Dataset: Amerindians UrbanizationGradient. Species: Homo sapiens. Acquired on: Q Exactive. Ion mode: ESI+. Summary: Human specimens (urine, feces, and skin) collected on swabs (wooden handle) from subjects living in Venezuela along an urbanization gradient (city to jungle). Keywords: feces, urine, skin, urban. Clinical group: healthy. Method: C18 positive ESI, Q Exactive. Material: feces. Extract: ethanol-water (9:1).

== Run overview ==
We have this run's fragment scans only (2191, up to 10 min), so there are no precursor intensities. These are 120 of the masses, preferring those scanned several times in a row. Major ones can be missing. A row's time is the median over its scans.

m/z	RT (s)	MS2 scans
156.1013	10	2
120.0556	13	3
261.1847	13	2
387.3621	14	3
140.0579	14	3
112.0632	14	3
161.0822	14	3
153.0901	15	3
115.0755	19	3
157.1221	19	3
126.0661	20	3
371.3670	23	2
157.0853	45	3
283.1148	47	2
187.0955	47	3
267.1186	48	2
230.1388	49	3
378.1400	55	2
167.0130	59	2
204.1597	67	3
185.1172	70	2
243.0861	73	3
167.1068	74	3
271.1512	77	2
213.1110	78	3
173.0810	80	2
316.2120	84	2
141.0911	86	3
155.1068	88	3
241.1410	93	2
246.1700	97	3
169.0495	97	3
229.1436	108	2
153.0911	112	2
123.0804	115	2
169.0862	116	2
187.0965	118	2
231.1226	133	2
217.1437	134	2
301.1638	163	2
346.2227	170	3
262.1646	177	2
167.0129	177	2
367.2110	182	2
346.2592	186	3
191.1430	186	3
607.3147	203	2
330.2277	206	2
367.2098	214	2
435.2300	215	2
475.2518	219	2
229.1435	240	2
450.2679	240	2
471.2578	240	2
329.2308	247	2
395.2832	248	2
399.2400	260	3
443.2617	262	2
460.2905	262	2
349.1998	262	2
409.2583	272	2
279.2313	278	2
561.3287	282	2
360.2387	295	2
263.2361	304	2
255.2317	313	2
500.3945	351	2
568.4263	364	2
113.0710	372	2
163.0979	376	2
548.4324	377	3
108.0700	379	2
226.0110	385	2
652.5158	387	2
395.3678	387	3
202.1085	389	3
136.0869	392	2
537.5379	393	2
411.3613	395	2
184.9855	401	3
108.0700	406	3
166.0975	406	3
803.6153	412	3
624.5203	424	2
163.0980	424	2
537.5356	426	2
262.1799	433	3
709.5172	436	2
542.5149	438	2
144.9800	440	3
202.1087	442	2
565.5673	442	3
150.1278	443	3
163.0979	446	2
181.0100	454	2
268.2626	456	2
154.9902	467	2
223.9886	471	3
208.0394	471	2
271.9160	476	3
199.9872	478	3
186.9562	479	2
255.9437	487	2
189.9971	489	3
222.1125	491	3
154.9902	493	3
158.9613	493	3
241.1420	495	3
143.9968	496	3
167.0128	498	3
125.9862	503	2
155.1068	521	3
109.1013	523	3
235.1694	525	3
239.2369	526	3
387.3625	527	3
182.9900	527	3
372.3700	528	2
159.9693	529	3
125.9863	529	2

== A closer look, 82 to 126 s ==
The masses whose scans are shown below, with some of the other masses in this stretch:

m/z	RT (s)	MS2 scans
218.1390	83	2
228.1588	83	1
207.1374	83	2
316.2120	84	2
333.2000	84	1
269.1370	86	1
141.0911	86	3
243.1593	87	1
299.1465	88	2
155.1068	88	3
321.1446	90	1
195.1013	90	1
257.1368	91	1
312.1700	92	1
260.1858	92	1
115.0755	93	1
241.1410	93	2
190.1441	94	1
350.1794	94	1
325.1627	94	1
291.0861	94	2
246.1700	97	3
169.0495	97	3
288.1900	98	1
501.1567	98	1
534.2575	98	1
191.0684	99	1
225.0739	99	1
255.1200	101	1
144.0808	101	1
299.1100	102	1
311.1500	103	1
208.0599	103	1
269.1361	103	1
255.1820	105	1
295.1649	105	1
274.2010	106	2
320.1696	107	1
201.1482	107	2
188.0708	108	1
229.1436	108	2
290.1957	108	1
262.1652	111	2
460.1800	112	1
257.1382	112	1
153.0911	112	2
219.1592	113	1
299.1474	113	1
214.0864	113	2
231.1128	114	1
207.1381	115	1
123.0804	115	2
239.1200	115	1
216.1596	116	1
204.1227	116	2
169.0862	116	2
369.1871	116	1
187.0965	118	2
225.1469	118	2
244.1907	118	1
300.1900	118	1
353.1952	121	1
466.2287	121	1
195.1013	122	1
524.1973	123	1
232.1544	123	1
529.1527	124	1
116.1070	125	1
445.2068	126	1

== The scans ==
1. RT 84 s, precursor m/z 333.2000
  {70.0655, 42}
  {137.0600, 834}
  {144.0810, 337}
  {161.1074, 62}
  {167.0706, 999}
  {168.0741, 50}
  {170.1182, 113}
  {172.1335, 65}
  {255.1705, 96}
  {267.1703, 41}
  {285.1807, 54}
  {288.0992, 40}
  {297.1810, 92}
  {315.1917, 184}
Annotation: Formula candidates: C15H29N2O6+ 0.83. If right, neutral C15H28N2O6, [M+H]+. Under C15H29N2O6+: fragments: 315.1917 C15H27N2O5+, 297.1810 C15H25N2O4+, 285.1807 C14H25N2O4+, 267.1703 C14H23N2O3+, 255.1705 C13H23N2O3+, 172.1335 C9H18NO2+, 170.1182 C9H16NO2+, 167.0706 C9H11O3+, 161.1074 C10H13N2+, 144.0810 C10H10N+, 137.0600 C8H9O2+, 70.0655 C4H8N+. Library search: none.

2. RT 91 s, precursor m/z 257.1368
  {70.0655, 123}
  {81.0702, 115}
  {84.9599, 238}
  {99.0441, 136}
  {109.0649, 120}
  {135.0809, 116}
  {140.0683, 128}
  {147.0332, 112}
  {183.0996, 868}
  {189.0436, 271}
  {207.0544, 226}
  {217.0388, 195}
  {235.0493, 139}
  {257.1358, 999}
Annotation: Low-mass fragments fit 81.0702 C6H9+, 70.0655 C4H8N+. No formula scored well. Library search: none.

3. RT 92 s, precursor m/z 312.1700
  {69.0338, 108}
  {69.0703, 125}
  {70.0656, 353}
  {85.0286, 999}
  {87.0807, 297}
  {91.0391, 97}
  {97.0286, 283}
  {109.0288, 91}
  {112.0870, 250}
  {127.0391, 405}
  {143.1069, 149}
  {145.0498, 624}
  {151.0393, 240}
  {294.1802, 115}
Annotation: Low-mass fragments fit 109.0288 C6H5O2+, 91.0391 C3H7O3+, 85.0286 C4H5O2+, 70.0656 C4H8N+, 69.0703 C5H9+, 69.0338 C4H5O+. Often a marker: 70.0656 (proline immonium); isomers are possible. No formula scored well. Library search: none.

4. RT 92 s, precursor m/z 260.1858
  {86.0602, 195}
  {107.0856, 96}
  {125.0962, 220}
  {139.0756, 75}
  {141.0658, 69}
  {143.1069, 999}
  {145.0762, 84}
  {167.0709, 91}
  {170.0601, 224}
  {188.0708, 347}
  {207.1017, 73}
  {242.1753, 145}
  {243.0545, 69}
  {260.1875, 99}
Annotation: Ion formula probably C13H26NO4+. Confidence 0.81.
Assigned peaks: 86.0602 C4H8NO+ (C9H18O3 lost) | 107.0856 C8H11+ | 139.0756 C8H11O2+ | 143.1069 C8H15O2+ (C5H11NO2 lost) | 242.1753 C13H24NO3+ (H2O lost) | 260.1875 C13H26NO4+ precursor

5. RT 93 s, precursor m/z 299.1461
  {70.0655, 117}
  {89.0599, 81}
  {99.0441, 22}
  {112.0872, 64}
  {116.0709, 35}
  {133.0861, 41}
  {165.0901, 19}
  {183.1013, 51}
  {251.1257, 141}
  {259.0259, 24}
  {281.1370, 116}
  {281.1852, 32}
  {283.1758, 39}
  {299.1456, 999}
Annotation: Mass differences fit H2O to 281.1370. Low-mass fragments fit 116.0709 C5H10NO2+, 89.0599 C4H9O2+, 70.0655 C4H8N+. Often a marker: 89.0599 (polyethylene glycol unit), 70.0655 (proline immonium); isomers are possible. No formula scored well. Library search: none.

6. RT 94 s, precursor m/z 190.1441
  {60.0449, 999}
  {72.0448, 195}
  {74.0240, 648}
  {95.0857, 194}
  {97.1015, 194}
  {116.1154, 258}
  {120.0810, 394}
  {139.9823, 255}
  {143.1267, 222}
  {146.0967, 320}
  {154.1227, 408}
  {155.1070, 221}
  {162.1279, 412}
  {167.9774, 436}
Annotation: Ion C9H20NO3+, likely [M+H]+ of C9H19NO3; structure open. Confidence 0.72.
Assigned peaks: 60.0449 C2H6NO+ (C7H14O2 lost) | 72.0448 C3H6NO+ (C6H14O2 lost) | 74.0240 C2H4NO2+ (C7H16O lost) | 95.0857 C7H11+ | 97.1015 C7H13+ (C2H7NO3 lost) | 120.0810 C8H10N+ | 154.1227 C9H16NO+ (2 H2O lost) | 155.1070 C9H15O2+ (H2O + NH3 lost)

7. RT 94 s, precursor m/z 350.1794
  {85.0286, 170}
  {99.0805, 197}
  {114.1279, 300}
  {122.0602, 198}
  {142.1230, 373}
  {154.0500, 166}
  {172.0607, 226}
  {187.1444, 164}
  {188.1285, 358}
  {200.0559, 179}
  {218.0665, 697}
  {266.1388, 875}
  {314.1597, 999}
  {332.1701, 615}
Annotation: Ion C15H28NO8+, likely [M+H]+ of C15H27NO8; structure open. Confidence 0.97.
Assigned peaks: 85.0286 C4H5O2+ | 99.0805 C6H11O+ | 114.1279 C7H16N+ | 122.0602 C7H8NO+ | 142.1230 C8H16NO+ | 154.0500 C7H8NO3+ | 172.0607 C7H10NO4+ (C8H18O4 lost) | 188.1285 C9H18NO3+ (C6H10O5 lost) | 218.0665 C8H12NO6+ (C7H16O2 lost) | 266.1388 C14H20NO4+ | 314.1597 C15H24NO6+ (2 H2O lost) | 332.1701 C15H26NO7+ (H2O lost)

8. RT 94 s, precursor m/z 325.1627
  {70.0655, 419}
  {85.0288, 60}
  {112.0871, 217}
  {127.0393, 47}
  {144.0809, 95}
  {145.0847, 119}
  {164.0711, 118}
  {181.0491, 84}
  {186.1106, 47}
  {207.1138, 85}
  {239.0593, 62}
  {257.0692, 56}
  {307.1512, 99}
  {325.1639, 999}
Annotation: Mass differences fit H2O to 307.1512. Low-mass fragments fit 144.0809 C10H10N+, 127.0393 C6H7O3+, 85.0288 C4H5O2+, 70.0655 C4H8N+. Often a marker: 70.0655 (proline immonium); isomers are possible. No formula scored well. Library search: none.

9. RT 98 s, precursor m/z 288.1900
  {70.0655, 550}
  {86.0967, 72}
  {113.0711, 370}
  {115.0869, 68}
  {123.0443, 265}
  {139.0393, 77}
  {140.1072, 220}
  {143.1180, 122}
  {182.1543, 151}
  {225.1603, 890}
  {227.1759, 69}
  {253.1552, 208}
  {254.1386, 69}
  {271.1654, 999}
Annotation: Level 3: related to the [M+H]+ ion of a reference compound, CC(CO)NC(CCCNC(N)=O)C(=O)O, with +C4H6 (+54.0470 Da). That gives C13H25N3O4 ([M+H]+). The scaffold is a hypothesis.
Assigned peaks: 70.0655 C4H8N+ | 113.0711 C5H9N2O+ (C8H17NO3 lost) | 115.0869 C5H11N2O+ (C8H15NO3 lost) | 140.1072 C8H14NO+ (C5H12N2O3 lost) | 182.1543 C11H20NO+ (C2H6N2O3 lost) | 225.1603 C12H21N2O2+ (CH5NO2 lost) | 227.1759 C12H23N2O2+ (CH3NO2 lost) | 253.1552 C13H21N2O3+ (H2O + NH3 lost) | 271.1654 C13H23N2O4+ (NH3 lost)

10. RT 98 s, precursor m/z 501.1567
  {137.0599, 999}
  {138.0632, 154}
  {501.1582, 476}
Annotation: [M+Na]+ of C20H30O13; a weak lead is Kelampayoside A, COc1cc(OC2OC(COC3OCC(O)(CO)C3O)C(O)C(O)C2O)cc(OC)c1OC or something close to it. Confidence 0.60.
Ranked candidates for C20H30O13 [M+Na]+: Kelampayoside A, COc1cc(OC2OC(COC3OCC(O)(CO)C3O)C(O)C(O)C2O)cc(OC)c1OC (0.10) | COc1cc(OC2OC(COC3OCC(O)C(O)C3O)C(O)C(O)C2O)cc(OC)c1OC (0.05) | other (0.85)
Assigned peaks: 137.0599 C8H9O2+ | 501.1582 C20H30NaO13+ precursor

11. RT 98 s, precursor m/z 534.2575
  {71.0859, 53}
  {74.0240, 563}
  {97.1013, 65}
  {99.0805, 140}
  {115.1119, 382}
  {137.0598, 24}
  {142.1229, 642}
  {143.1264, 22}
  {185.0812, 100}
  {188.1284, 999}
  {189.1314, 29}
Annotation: Low-mass fragments fit 97.1013 C7H13+, 74.0240 C2H4NO2+, 71.0859 C5H11+. Formula candidates: C24H40NO12+ 0.23. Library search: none.

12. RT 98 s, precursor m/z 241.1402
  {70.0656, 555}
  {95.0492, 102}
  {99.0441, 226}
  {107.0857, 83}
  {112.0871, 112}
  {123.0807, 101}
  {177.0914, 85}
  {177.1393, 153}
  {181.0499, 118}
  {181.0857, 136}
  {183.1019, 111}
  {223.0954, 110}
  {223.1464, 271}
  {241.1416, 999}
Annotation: No formula scored well. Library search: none.

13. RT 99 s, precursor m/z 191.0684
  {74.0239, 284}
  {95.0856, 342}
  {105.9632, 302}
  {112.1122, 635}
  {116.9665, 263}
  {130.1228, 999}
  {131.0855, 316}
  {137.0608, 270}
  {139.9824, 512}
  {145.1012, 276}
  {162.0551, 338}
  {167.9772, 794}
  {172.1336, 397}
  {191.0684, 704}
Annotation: Low-mass fragments fit 137.0608 C8H9O2+, 131.0855 C10H11+, 95.0856 C7H11+, 74.0239 C2H4NO2+. No formula scored well. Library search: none.

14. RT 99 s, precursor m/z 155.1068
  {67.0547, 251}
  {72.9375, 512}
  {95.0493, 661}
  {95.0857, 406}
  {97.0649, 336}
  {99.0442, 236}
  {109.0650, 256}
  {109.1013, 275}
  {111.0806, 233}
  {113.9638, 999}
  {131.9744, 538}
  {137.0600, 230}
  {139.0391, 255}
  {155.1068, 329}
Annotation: Ion C9H15O2+, likely [M+H]+ of C9H14O2; structure open. Confidence 0.88.
Assigned peaks: 67.0547 C5H7+ (C4H8O2 lost) | 95.0493 C6H7O+ (C3H8O lost) | 95.0857 C7H11+ (C2H4O2 lost) | 97.0649 C6H9O+ (C3H6O lost) | 99.0442 C5H7O2+ (C4H8 lost) | 109.0650 C7H9O+ (C2H6O lost) | 109.1013 C8H13+ (CH2O2 lost) | 111.0806 C7H11O+ (C2H4O lost) | 155.1068 C9H15O2+ precursor

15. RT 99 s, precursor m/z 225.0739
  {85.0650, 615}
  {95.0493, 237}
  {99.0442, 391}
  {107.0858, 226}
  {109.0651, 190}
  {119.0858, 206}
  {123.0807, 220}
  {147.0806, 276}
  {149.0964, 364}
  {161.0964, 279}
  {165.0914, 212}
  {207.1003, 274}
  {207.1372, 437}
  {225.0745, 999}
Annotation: No formula scored well. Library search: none.

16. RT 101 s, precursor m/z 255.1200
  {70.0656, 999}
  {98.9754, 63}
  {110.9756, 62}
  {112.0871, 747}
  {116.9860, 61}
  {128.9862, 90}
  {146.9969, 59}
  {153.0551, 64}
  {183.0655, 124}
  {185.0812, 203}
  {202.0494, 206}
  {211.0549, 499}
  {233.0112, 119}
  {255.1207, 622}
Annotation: No formula scored well. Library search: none.

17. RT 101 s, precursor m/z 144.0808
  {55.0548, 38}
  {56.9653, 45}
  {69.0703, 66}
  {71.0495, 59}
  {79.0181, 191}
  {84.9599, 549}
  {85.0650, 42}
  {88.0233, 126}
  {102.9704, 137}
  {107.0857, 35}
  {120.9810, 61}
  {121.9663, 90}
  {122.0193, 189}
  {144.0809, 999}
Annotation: Ion formula probably C10H10N+. A better scan would help confirm this. Much of the strong signal is not assigned to this ion.

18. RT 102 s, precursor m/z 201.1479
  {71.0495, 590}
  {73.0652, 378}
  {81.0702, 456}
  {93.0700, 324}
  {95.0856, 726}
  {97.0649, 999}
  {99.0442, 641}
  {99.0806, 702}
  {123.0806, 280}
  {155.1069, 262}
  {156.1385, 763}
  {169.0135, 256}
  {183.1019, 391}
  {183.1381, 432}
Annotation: Ion C11H21O3+, likely [M+H]+ of C11H20O3; structure open. Confidence 0.85.
Assigned peaks: 71.0495 C4H7O+ (C7H14O2 lost) | 73.0652 C4H9O+ (C7H12O2 lost) | 81.0702 C6H9+ (C5H12O3 lost) | 93.0700 C7H9+ | 95.0856 C7H11+ (C4H10O3 lost) | 97.0649 C6H9O+ (C5H12O2 lost) | 99.0442 C5H7O2+ (C6H14O lost) | 99.0806 C6H11O+ (C5H10O2 lost) | 155.1069 C9H15O2+ (C2H6O lost) | 183.1381 C11H19O2+ (H2O lost)

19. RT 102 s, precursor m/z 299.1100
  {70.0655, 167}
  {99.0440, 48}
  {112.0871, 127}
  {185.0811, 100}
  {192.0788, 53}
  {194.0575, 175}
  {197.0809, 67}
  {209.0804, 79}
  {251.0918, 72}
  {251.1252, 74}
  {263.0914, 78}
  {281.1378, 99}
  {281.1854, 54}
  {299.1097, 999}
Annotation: Ion formula probably C10H15N6O5+. This ion alone may not settle the call. Confidence 0.69.
Assigned peaks: 70.0655 C4H8N+ | 99.0440 C5H7O2+ | 112.0871 C5H10N3+ (C5H5N3O5 lost) | 197.0809 C8H11N3O3+• | 209.0804 C9H11N3O3+• | 299.1097 C10H15N6O5+ precursor

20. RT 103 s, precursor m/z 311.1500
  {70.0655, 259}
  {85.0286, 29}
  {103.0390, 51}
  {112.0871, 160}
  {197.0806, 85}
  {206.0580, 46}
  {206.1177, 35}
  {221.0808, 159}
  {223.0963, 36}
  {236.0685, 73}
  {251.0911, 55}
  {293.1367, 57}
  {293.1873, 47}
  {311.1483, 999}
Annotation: Low-mass fragments fit 103.0390 C4H7O3+, 85.0286 C4H5O2+, 70.0655 C4H8N+. Often a marker: 70.0655 (proline immonium); isomers are possible. No formula scored well. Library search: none.

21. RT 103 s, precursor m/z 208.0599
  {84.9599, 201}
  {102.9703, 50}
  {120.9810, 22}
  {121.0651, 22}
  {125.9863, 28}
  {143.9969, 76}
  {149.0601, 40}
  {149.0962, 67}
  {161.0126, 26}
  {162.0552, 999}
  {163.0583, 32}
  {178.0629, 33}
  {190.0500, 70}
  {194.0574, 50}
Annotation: Ion C10H10NO4+, likely [M+H]+ of C10H9NO4; structure open. Confidence 0.87.
Assigned peaks: 162.0552 C9H8NO2+ (CH2O2 lost) | 190.0500 C10H8NO3+ (H2O lost)

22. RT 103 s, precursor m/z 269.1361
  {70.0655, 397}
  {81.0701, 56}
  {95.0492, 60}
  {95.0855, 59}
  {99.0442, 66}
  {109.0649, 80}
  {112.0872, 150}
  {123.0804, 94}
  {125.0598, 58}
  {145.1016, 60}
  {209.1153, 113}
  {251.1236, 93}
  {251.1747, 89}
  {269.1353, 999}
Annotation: Mass differences fit C2H4O2 to 209.1153. Low-mass fragments fit 145.1016 C11H13+, 95.0855 C7H11+, 81.0701 C6H9+, 70.0655 C4H8N+. Often a marker: 70.0655 (proline immonium); isomers are possible. No formula scored well. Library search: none.

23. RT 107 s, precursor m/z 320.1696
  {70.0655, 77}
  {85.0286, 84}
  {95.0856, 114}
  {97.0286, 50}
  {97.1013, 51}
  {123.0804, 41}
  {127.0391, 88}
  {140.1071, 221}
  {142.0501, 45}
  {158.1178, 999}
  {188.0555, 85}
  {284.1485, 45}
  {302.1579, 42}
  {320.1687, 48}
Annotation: The ion is C14H26NO7+. Confidence 1.00.
Assigned peaks: 70.0655 C4H8N+ | 85.0286 C4H5O2+ | 95.0856 C7H11+ | 97.0286 C5H5O2+ | 97.1013 C7H13+ | 127.0391 C6H7O3+ (C8H19NO4 lost) | 140.1071 C8H14NO+ (C6H12O6 lost) | 142.0501 C6H8NO3+ (C8H18O4 lost) | 158.1178 C8H16NO2+ (C6H10O5 lost) | 188.0555 C7H10NO5+ (C7H16O2 lost) | 284.1485 C14H22NO5+ (2 H2O lost) | 320.1687 C14H26NO7+ precursor

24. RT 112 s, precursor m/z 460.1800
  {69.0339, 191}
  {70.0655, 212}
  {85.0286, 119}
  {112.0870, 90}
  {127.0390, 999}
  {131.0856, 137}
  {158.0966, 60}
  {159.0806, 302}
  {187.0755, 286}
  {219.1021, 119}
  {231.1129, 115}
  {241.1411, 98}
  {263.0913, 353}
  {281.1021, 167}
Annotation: The ion is C20H30NO11+. Confidence 0.99.
Assigned peaks: 69.0339 C4H5O+ | 85.0286 C4H5O2+ | 127.0390 C6H7O3+ | 131.0856 C10H11+ | 158.0966 C11H12N+ | 159.0806 C11H11O+ | 187.0755 C12H11O2+ | 219.1021 C13H15O3+ | 263.0913 C14H15O5+ (C6H15NO6 lost) | 281.1021 C14H17O6+ (C6H13NO5 lost)

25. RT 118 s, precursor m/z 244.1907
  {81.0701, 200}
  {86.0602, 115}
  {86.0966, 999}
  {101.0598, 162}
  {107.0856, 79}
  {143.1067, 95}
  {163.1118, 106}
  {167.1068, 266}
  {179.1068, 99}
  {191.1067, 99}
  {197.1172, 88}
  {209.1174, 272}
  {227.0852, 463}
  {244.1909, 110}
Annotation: Ion C13H26NO3+, likely [M+H]+ of C13H25NO3; structure open. Confidence 0.77.
Assigned peaks: 81.0701 C6H9+ (C7H17NO3 lost) | 86.0602 C4H8NO+ (C9H18O2 lost) | 86.0966 C5H12N+ (C8H14O3 lost) | 101.0598 C5H9O2+ (C8H17NO lost) | 107.0856 C8H11+ | 143.1067 C8H15O2+ (C5H11NO lost) | 163.1118 C11H15O+ | 167.1068 C10H15O2+ | 244.1909 C13H26NO3+ precursor

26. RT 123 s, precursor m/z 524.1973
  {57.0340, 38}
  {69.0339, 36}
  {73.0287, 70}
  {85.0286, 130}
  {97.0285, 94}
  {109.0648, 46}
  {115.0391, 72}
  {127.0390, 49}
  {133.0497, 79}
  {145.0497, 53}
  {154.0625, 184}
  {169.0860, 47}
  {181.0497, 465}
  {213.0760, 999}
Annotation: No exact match. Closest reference: Primeverin, COC(=O)c1ccc(OC)cc1OC1OC(COC2OCC(O)C(O)C2O)C(O)C(O)C1O ([M+NH4]+ 494.1868), shifted by +30.0106 (+CH2O). Likely C21H30O14, observed as [M+NH4]+. Treat the relationship as a lead only.
Assigned peaks: 73.0287 C3H5O2+ | 85.0286 C4H5O2+ | 97.0285 C5H5O2+ | 115.0391 C5H7O3+ | 127.0390 C6H7O3+ | 133.0497 C5H9O4+ | 145.0497 C6H9O4+ | 154.0625 C8H10O3+• | 169.0860 C9H13O3+ | 181.0497 C9H9O4+ | 213.0760 C10H13O5+

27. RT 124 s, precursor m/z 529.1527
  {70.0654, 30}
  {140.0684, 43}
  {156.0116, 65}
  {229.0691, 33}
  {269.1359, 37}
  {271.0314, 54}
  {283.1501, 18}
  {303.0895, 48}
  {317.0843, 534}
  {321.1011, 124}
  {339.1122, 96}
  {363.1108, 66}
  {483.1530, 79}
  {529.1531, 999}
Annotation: Appears at about the same time as scan 26, and the two masses fit one molecule, C21H30O14, as [M+NH4]+ there and [M+Na]+ here. So this ion is probably C21H30NaO14+.
Assigned peaks: 229.0691 C8H14NaO6+ | 269.1359 C12H22NaO5+ | 271.0314 C7H11O11+ | 317.0843 C11H18NaO9+ | 321.1011 C9H21O12+ | 529.1531 C21H30NaO14+ precursor

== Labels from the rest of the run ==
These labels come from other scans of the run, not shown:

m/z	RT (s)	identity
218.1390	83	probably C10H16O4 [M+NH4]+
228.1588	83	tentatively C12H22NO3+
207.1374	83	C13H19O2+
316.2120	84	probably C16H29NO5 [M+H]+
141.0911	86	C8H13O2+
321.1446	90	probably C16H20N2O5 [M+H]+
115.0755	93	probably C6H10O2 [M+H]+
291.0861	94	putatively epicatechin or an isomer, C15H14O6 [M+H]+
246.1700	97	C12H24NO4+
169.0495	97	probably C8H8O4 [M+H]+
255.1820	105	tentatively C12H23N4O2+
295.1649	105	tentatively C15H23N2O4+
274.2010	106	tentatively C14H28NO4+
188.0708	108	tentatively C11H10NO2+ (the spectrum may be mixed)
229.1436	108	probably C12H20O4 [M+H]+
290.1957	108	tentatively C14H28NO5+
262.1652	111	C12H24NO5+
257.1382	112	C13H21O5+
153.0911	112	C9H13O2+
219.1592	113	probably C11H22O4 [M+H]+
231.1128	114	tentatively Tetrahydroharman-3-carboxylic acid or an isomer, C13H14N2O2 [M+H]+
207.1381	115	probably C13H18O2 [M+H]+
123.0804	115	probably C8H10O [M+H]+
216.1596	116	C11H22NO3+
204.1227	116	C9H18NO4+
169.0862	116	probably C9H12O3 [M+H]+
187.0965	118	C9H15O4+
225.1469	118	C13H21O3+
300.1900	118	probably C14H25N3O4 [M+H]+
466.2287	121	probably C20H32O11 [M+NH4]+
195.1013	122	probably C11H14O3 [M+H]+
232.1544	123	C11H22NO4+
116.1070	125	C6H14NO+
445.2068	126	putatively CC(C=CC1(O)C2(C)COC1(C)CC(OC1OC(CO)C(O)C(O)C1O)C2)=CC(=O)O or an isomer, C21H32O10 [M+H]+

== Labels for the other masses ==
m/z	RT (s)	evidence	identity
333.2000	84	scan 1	not assigned
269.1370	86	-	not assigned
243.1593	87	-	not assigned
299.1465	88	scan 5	not assigned
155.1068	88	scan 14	probably C9H14O2 [M+H]+
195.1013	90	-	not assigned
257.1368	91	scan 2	not assigned
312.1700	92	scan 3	not assigned
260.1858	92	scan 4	tentatively C13H26NO4+
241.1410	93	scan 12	not assigned
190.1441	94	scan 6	probably C9H19NO3 [M+H]+
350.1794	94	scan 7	probably C15H27NO8 [M+H]+
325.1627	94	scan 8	not assigned
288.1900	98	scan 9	probably C13H25N3O4 [M+H]+
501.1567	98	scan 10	tentatively Kelampayoside A or an isomer, C20H30O13 [M+Na]+
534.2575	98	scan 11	not assigned
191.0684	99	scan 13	not assigned
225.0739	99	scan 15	not assigned
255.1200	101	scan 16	not assigned
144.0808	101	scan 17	tentatively C10H10N+ (the spectrum may be mixed)
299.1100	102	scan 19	tentatively C10H15N6O5+
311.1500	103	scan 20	not assigned
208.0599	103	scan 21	probably C10H9NO4 [M+H]+
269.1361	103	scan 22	not assigned
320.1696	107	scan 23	C14H26NO7+
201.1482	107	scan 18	probably C11H20O3 [M+H]+
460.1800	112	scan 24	C20H30NO11+
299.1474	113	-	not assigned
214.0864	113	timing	probably [M+H-NH3]+ of the molecule that gives 231.1128 (tentatively Tetrahydroharman-3-carboxylic acid or an isomer)
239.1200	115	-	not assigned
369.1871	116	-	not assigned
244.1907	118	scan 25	probably C13H25NO3 [M+H]+
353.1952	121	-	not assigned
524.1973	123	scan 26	probably C21H30O14 [M+NH4]+
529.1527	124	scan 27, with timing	probably [M+Na]+ of the molecule that gives 524.1973 (C21H30O14)

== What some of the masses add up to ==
- At 114 s, 2 masses probably come from one molecule, tentatively Tetrahydroharman-3-carboxylic acid or an isomer (C13H14N2O2): 231.1128 [M+H]+ and 214.0864 [M+H-NH3]+.
- At 123 s, 2 masses probably come from one molecule, C21H30O14: 524.1973 [M+NH4]+ and 529.1527 [M+Na]+.